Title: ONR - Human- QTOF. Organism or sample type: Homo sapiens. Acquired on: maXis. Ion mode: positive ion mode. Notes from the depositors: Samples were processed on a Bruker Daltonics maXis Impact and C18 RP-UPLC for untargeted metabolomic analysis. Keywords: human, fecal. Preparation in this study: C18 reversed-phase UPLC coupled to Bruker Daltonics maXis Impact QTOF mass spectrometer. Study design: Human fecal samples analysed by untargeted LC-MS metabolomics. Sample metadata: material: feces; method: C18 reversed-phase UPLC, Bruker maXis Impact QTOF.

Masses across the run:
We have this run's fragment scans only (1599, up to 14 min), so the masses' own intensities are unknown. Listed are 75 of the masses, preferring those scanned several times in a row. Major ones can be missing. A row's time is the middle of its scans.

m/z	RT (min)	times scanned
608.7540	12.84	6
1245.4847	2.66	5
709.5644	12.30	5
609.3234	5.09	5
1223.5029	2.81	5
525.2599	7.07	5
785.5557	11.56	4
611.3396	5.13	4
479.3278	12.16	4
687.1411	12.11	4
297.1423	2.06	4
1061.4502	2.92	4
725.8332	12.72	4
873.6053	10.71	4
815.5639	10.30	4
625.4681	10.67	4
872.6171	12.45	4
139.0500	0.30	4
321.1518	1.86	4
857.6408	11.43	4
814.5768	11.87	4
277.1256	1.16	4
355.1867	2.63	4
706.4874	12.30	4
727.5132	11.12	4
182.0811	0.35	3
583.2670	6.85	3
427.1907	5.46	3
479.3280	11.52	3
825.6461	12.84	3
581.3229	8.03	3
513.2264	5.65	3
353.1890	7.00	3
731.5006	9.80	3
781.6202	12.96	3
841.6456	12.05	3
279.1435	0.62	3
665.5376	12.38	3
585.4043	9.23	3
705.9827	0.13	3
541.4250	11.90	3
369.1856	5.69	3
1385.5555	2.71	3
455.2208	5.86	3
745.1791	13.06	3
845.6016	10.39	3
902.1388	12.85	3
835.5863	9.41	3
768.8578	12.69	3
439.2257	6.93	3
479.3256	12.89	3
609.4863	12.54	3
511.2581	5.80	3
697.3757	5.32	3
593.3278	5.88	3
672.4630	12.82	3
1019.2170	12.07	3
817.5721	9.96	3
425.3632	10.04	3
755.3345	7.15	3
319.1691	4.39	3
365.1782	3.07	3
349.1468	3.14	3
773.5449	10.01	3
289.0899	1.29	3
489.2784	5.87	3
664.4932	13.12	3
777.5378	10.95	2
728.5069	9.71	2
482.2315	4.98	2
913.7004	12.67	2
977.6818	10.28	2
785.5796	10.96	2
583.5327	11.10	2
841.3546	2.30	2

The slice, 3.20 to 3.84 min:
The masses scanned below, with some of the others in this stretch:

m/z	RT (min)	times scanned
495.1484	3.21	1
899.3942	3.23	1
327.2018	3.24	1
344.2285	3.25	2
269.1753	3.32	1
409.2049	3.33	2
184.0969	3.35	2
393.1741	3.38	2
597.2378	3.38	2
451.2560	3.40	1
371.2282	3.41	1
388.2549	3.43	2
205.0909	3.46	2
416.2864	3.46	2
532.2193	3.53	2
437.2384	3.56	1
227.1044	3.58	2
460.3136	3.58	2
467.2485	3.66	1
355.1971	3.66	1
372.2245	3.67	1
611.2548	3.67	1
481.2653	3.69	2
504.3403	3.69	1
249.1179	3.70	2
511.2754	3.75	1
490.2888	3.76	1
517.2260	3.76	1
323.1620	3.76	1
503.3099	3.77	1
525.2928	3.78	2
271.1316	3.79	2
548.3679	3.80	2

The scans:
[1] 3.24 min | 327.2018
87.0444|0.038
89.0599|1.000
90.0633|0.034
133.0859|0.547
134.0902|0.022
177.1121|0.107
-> [M+H]+ of C14H30O8: heptaethylene glycol, OCCOCCOCCOCCOCCOCCOCCO. Class: Organooxygen compounds.
Possible structures for C14H30O8 [M+H]+ (probability):
  0.99 heptaethylene glycol, OCCOCCOCCOCCOCCOCCOCCO
  0.01 other
Peak formulas, by exact mass:
  177.1121 C8H17O4+ (*CCOCCOCCOCCO)
  133.0859 C6H13O3+ (*CCOCCOCCO)
  89.0599 C4H9O2+ (*CCOCCO)

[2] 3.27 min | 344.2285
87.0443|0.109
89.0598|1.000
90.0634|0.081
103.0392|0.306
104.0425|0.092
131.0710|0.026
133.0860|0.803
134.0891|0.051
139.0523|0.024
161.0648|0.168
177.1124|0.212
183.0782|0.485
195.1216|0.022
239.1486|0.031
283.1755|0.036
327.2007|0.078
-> Elutes with scan 1, and together they fit one molecule, C14H30O8, as [M+H]+ there and [M+NH4]+ here. [M+NH4]+ of C14H30O8: heptaethylene glycol, OCCOCCOCCOCCOCCOCCOCCO. Class: Organooxygen compounds.
Possible structures for C14H30O8 [M+NH4]+ (probability):
  0.91 heptaethylene glycol, OCCOCCOCCOCCOCCOCCOCCO
  0.09 other
Peak formulas, by exact mass:
  327.2007 C14H31O8+ (loss of NH3)
  177.1124 C8H17O4+ (*CCOCCOCCOCCO)
  133.0860 C6H13O3+ (*CCOCCOCCO)
  103.0392 C4H7O3+
  89.0598 C4H9O2+ (*CCOCCO)
  87.0443 C4H7O2+

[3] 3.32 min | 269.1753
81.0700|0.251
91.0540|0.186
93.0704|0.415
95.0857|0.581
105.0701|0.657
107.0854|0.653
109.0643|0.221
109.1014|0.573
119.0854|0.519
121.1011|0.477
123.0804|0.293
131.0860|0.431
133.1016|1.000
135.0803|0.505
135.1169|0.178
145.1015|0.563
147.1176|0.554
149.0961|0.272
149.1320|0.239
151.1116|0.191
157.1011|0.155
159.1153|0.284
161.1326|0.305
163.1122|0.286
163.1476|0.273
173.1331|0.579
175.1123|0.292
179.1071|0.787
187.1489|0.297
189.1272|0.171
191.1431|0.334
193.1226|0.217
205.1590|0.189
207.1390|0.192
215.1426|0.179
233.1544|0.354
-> Ion formula C15H25O4+; adduct and structure open. Class: Prenol lipids.
Possible structures for C15H24O4 [M+H]+ (probability):
  0.06 Deoxydihydro-artemisinin, CC1CCC2C(C)C(O)OC3OC4(C)CCC1C32O4
  0.04 CC1CCC2C(C)COC3OC4(C)CCC1C32OO4
  0.90 other
Peak formulas, by exact mass:
  233.1544 C15H21O2+ (loss of 2 H2O)
  215.1426 C15H19O+ (loss of 3 H2O)
  207.1390 C13H19O2+ (loss of C2H6O2)
  205.1590 C14H21O+ (loss of CH2O2 + H2O)
  193.1226 C12H17O2+ (loss of C3H8O2)
  191.1431 C13H19O+ (loss of C2H6O3)
  189.1272 C13H17O+
  187.1489 C14H19+
  179.1071 C11H15O2+ (loss of C4H10O2)
  175.1123 C12H15O+
  173.1331 C13H17+
  163.1476 C12H19+
  163.1122 C11H15O+
  161.1326 C12H17+
  159.1153 C12H15+
  157.1011 C12H13+
  151.1116 C10H15O+
  149.1320 C11H17+
  149.0961 C10H13O+
  147.1176 C11H15+
  145.1015 C11H13+
  135.1169 C10H15+
  135.0803 C9H11O+
  133.1016 C10H13+
  131.0860 C10H11+
  123.0804 C8H11O+
  121.1011 C9H13+
  119.0854 C9H11+
  109.1014 C8H13+
  109.0643 C7H9O+
  107.0854 C8H11+
  105.0701 C8H9+
  95.0857 C7H11+
  93.0704 C7H9+
  91.0540 C7H7+
  81.0700 C6H9+

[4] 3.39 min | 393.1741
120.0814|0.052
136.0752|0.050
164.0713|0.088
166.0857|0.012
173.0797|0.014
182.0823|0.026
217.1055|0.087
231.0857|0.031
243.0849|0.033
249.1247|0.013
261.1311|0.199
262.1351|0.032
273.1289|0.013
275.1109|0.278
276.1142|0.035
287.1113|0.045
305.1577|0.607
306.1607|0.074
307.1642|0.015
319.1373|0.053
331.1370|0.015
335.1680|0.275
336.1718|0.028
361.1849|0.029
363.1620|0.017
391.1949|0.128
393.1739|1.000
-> Ion formula probably C15H30NaO10+.
Peak formulas, by exact mass:
  393.1739 C15H30NaO10+ (precursor)
  261.1311 C10H22NaO6+
  243.0849 C9H16NaO6+
  231.0857 C8H16NaO6+

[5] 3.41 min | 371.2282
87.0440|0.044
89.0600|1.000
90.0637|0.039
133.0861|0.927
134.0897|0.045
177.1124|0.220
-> [M+H]+ of C16H34O9: Octaethylene glycol, OCCOCCOCCOCCOCCOCCOCCOCCO. Class: Organooxygen compounds.
Possible structures for C16H34O9 [M+H]+ (probability):
  0.92 Octaethylene glycol, OCCOCCOCCOCCOCCOCCOCCOCCO
  0.08 other
Peak formulas, by exact mass:
  177.1124 C8H17O4+ (*CCOCCOCCOCCO)
  133.0861 C6H13O3+ (*CCOCCOCCO)
  89.0600 C4H9O2+ (*CCOCCO)
  87.0440 C4H7O2+

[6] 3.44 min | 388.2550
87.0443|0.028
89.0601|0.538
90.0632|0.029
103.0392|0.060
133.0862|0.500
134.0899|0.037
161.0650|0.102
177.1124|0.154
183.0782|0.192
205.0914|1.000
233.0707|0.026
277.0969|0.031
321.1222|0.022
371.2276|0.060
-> Appears at about the same time as scan 5, and the two masses fit one molecule, C16H34O9, as [M+H]+ there and [M+NH4]+ here. So this ion is probably C16H38NO9+.
Peak formulas, by exact mass:
  371.2276 C16H35O9+ (loss of NH3)
  183.0782 C13H11O+
  177.1124 C8H17O4+
  133.0862 C6H13O3+
  103.0392 C4H7O3+
  89.0601 C4H9O2+

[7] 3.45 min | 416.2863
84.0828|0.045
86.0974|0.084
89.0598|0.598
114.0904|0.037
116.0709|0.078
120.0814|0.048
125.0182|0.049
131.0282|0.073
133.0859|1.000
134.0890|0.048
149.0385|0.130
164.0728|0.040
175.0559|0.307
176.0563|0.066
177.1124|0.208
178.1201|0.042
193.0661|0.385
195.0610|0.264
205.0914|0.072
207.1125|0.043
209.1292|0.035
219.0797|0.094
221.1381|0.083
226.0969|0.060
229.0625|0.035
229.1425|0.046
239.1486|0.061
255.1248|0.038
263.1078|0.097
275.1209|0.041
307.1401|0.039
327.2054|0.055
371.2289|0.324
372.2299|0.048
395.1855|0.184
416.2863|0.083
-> Ion C18H42NO9+, likely [M+NH4]+ of C18H38O9; structure open. Class: Organooxygen compounds. A better scan would help confirm this.
Possible structures for C18H38O9 [M+NH4]+ (probability):
  0.30 3,6,9,12,15,18,21,24-octaoxahexacosan-1-ol, CCOCCOCCOCCOCCOCCOCCOCCOCCO
  0.70 other
Peak formulas, by exact mass:
  416.2863 C18H42NO9+ (precursor)
  371.2289 C16H35O9+ (loss of C2H7N)
  239.1486 C10H23O6+
  221.1381 C10H21O5+
  177.1124 C8H17O4+
  133.0859 C6H13O3+
  89.0598 C4H9O2+

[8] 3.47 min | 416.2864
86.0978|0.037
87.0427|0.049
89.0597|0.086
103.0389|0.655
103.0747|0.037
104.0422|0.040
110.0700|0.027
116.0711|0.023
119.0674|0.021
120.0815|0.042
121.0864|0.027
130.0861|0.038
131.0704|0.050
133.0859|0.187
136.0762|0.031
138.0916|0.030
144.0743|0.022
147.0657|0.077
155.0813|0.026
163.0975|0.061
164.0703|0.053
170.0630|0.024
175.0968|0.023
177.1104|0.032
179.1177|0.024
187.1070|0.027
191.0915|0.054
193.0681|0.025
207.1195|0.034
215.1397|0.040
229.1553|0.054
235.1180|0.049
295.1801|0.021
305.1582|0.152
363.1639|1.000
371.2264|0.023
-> Ion formula probably C18H42NO9+. A better scan would help confirm this. Some main peaks are unassigned, so the spectrum may be mixed.

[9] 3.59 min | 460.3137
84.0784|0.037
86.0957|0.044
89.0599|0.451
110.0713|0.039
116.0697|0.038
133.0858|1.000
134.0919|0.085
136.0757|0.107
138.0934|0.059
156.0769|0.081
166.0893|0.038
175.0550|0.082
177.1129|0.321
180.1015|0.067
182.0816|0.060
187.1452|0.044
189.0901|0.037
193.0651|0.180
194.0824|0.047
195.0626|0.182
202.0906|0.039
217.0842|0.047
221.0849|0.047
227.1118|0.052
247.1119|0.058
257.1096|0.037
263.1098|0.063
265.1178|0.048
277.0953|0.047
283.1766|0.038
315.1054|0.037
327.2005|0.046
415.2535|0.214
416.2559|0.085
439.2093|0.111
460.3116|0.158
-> Ion C20H46NO10+, likely [M+NH4]+ of C20H42O10; structure open. Class: Organooxygen compounds. A better scan would help confirm this.
Possible structures for C20H42O10 [M+NH4]+ (probability):
  0.39 PEG-10EO, CCOCCOCCOCCOCCOCCOCCOCCOCCOCCO
  0.61 other
Peak formulas, by exact mass:
  460.3116 C20H46NO10+ (precursor)
  415.2535 C18H39O10+ (loss of C2H7N)
  327.2005 C14H31O8+
  227.1118 C8H19O7+
  217.0842 C13H13O3+
  194.0824 C10H12NO3+
  182.0816 C9H12NO3+
  180.1015 C10H14NO2+
  177.1129 C8H17O4+
  133.0858 C6H13O3+
  89.0599 C4H9O2+

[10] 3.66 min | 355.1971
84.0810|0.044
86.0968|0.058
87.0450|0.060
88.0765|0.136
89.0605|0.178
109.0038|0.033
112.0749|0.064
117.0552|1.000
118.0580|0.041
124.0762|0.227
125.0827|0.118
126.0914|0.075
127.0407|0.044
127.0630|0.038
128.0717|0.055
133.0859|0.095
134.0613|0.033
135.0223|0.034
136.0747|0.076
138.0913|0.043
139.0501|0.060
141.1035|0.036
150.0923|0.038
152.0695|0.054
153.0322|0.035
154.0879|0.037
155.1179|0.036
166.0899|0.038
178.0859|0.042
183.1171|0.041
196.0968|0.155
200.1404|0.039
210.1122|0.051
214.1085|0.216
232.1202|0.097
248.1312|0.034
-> [M+H]+ of C15H30O9; best candidate, uncertain: COC(=O)COCCOCCOCCOCCOCCOCCO. A better scan would help confirm this.
Possible structures for C15H30O9 [M+H]+ (probability):
  0.50 COC(=O)COCCOCCOCCOCCOCCOCCO
  0.50 other
Peak formulas, by exact mass:
  183.1171 C14H15+
  133.0859 C6H13O3+
  127.0407 C6H7O3+
  117.0552 C5H9O3+
  89.0605 C4H9O2+
  87.0450 C4H7O2+

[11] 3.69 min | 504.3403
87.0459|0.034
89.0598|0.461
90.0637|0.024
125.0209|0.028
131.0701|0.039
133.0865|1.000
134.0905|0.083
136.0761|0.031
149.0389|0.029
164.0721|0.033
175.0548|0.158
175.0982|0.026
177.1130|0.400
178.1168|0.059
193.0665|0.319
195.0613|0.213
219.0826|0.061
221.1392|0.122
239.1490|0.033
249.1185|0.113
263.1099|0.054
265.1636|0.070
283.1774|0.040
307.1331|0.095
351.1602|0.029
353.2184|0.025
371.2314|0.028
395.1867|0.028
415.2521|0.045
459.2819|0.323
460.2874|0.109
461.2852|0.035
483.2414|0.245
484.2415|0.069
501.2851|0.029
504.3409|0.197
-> Ion C22H50NO11+, likely [M+NH4]+ of C22H46O11; structure open. Class: Organooxygen compounds.
Possible structures for C22H46O11 [M+NH4]+ (probability):
  0.43 CCOCCOCCOCCOCCOCCOCCOCCOCCOCCOCCO
  0.57 other
Peak formulas, by exact mass:
  504.3409 C22H50NO11+ (precursor)
  459.2819 C20H43O11+ (loss of C2H7N)
  415.2521 C18H39O10+ (loss of C4H11NO)
  265.1636 C12H25O6+
  263.1099 C11H19O7+
  221.1392 C10H21O5+
  193.0665 C14H9O+
  177.1130 C8H17O4+
  133.0865 C6H13O3+
  89.0598 C4H9O2+

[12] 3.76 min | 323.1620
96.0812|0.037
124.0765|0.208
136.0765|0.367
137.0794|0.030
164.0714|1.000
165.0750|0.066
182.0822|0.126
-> Ion formula probably C16H23N2O5+.
Peak formulas, by exact mass:
  182.0822 C9H12NO3+
  164.0714 C9H10NO2+
  136.0765 C8H10NO+
  124.0765 C7H10NO+

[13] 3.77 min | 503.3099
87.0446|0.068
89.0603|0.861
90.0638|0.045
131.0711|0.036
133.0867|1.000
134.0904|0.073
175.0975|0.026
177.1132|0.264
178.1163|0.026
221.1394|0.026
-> [M+H]+ of C22H46O12: undecaethylene glycol, OCCOCCOCCOCCOCCOCCOCCOCCOCCOCCOCCO.
Possible structures for C22H46O12 [M+H]+ (probability):
  0.96 undecaethylene glycol, OCCOCCOCCOCCOCCOCCOCCOCCOCCOCCOCCO
  0.04 other
Peak formulas, by exact mass:
  177.1132 C8H17O4+ (*CCOCCOCCOCCO)
  133.0867 C6H13O3+ (*CCOCCOCCO)
  89.0603 C4H9O2+ (*CCOCCO)
  87.0446 C4H7O2+

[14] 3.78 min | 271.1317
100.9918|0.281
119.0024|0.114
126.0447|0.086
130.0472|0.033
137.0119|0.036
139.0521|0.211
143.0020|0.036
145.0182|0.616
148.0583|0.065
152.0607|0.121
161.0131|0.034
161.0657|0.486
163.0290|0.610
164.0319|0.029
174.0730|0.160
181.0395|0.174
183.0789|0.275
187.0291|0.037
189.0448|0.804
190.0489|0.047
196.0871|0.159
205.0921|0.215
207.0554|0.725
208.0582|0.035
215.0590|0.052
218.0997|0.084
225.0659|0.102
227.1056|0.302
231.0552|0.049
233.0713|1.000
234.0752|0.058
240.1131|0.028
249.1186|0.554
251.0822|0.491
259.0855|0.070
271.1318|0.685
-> Reads as calcium adduct ion (CaC9H24N2O3Na+).

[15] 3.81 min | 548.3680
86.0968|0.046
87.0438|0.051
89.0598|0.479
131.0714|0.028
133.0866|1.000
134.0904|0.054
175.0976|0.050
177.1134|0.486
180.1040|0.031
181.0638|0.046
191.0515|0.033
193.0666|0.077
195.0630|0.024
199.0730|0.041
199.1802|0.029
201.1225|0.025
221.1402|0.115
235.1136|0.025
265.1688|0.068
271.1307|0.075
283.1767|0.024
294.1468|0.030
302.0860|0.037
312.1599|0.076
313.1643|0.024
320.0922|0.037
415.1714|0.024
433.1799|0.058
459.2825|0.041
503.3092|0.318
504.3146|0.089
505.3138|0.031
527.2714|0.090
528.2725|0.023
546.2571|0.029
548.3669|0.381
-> Ion C24H54NO12+, likely [M+NH4]+ of C24H50O12; structure open. Class: Organooxygen compounds.
Possible structures for C24H50O12 [M+NH4]+ (probability):
  0.17 CCOCCOCCOCCOCCOCCOCCOCCOCCOCCOCCOCCO (in silico)
  0.83 other
Peak formulas, by exact mass:
  548.3669 C24H54NO12+ (precursor)
  503.3092 C22H47O12+ (loss of C2H7N)
  459.2825 C20H43O11+ (loss of C4H11NO)
  271.1307 C17H19O3+
  199.0730 C13H11O2+
  193.0666 C14H9O+
  181.0638 C13H9O+
  177.1134 C8H17O4+
  175.0976 C8H15O4+
  133.0866 C6H13O3+
  89.0598 C4H9O2+
  87.0438 C4H7O2+

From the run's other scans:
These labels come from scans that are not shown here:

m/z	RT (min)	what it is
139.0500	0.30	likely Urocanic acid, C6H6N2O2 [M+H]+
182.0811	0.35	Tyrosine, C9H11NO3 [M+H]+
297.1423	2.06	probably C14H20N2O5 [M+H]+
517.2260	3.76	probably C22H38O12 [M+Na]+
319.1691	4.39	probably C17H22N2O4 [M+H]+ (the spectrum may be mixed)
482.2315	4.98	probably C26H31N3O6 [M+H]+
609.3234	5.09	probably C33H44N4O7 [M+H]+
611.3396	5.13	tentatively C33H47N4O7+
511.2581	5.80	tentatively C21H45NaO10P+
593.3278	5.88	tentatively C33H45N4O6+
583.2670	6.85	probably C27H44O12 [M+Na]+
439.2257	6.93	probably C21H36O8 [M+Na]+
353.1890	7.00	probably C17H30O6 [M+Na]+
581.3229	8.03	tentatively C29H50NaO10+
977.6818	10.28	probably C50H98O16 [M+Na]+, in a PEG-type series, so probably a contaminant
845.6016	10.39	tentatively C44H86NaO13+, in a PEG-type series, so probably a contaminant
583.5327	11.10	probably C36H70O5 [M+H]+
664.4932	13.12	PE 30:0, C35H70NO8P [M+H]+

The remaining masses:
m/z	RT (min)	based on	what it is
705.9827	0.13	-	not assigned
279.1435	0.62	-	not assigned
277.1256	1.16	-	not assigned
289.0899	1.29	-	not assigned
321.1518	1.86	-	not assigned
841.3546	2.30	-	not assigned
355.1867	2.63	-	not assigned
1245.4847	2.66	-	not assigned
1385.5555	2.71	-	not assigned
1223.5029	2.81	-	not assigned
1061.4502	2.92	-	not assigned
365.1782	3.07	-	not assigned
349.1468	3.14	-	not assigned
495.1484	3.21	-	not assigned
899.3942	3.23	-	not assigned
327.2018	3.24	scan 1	heptaethylene glycol, C14H30O8 [M+H]+, usually a lab contaminant
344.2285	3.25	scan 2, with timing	probably [M+NH4]+ of the molecule that gives 327.2018 (heptaethylene glycol), usually a lab contaminant
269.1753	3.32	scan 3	C15H25O4+
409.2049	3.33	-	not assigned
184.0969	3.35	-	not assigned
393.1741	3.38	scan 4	tentatively C15H30NaO10+
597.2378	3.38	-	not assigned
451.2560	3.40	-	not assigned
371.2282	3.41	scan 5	Octaethylene glycol, C16H34O9 [M+H]+, usually a lab contaminant
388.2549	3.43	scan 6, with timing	probably [M+NH4]+ of the molecule that gives 371.2282 (Octaethylene glycol), usually a lab contaminant
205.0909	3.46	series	probably an ethoxylated polymer, one of a series 44.026 Da apart in neutral mass
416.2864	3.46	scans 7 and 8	probably C18H38O9 [M+NH4]+, in a PEG-type series, so probably a contaminant
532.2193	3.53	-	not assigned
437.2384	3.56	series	probably an ethoxylated polymer, one of a series 44.026 Da apart in neutral mass
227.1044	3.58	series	probably an ethoxylated polymer, one of a series 44.026 Da apart in neutral mass
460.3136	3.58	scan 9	probably C20H42O10 [M+NH4]+, in a PEG-type series, so probably a contaminant
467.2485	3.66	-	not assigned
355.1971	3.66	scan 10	tentatively COC(=O)COCCOCCOCCOCCOCCOCCO, C15H30O9 [M+H]+, usually a lab contaminant
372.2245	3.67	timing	probably [M+NH4]+ of the molecule that gives 355.1971 (tentatively COC(=O)COCCOCCOCCOCCOCCOCCO), usually a lab contaminant
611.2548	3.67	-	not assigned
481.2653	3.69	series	probably an ethoxylated polymer, one of a series 44.026 Da apart in neutral mass
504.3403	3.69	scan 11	probably C22H46O11 [M+NH4]+, in a PEG-type series, so probably a contaminant
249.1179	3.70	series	probably an ethoxylated polymer, one of a series 44.026 Da apart in neutral mass
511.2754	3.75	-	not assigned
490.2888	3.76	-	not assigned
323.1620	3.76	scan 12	tentatively C16H23N2O5+
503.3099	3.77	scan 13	undecaethylene glycol, C22H46O12 [M+H]+, usually a lab contaminant
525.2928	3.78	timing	probably [M+Na]+ of the molecule that gives 503.3099 (undecaethylene glycol), usually a lab contaminant
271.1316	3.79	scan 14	probably a calcium adduct ion, in a PEG-type series, so probably a contaminant
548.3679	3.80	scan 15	probably C24H50O12 [M+NH4]+, in a PEG-type series, so probably a contaminant
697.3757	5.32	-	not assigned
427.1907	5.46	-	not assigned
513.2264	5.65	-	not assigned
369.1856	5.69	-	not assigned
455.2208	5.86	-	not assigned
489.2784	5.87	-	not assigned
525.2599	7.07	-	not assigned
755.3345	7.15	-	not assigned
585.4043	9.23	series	probably an ethoxylated polymer, one of a series 44.026 Da apart in neutral mass
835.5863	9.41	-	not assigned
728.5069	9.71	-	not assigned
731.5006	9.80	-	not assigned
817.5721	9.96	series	probably an ethoxylated polymer, one of a series 44.026 Da apart in neutral mass
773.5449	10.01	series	probably an ethoxylated polymer, one of a series 44.026 Da apart in neutral mass
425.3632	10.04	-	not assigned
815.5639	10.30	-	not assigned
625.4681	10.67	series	probably an ethoxylated polymer, one of a series 44.026 Da apart in neutral mass
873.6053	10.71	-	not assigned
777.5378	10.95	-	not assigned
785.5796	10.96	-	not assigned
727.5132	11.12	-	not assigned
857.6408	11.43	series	probably an ethoxylated polymer, one of a series 44.026 Da apart in neutral mass
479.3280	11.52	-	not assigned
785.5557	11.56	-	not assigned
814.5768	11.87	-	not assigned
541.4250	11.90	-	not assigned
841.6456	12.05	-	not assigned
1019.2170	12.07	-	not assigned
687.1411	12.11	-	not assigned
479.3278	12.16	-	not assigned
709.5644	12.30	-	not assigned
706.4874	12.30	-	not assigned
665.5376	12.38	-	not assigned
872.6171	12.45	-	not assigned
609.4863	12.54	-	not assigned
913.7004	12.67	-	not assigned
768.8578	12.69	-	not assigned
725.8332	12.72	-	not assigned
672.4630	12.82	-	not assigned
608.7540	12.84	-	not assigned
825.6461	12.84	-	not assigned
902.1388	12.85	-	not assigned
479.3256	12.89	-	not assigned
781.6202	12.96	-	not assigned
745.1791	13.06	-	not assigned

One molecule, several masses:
- At 3.24 min, 2 masses probably come from one molecule, heptaethylene glycol (C14H30O8), usually a lab contaminant: 327.2018 [M+H]+ and 344.2285 [M+NH4]+.
- At 3.41 min, 2 masses probably come from one molecule, Octaethylene glycol (C16H34O9), usually a lab contaminant: 371.2282 [M+H]+ and 388.2549 [M+NH4]+.
- At 3.66 min, 2 masses probably come from one molecule, tentatively COC(=O)COCCOCCOCCOCCOCCOCCO (C15H30O9), usually a lab contaminant: 355.1971 [M+H]+ and 372.2245 [M+NH4]+.
- At 3.77 min, 2 masses probably come from one molecule, undecaethylene glycol (C22H46O12), usually a lab contaminant: 503.3099 [M+H]+ and 525.2928 [M+Na]+.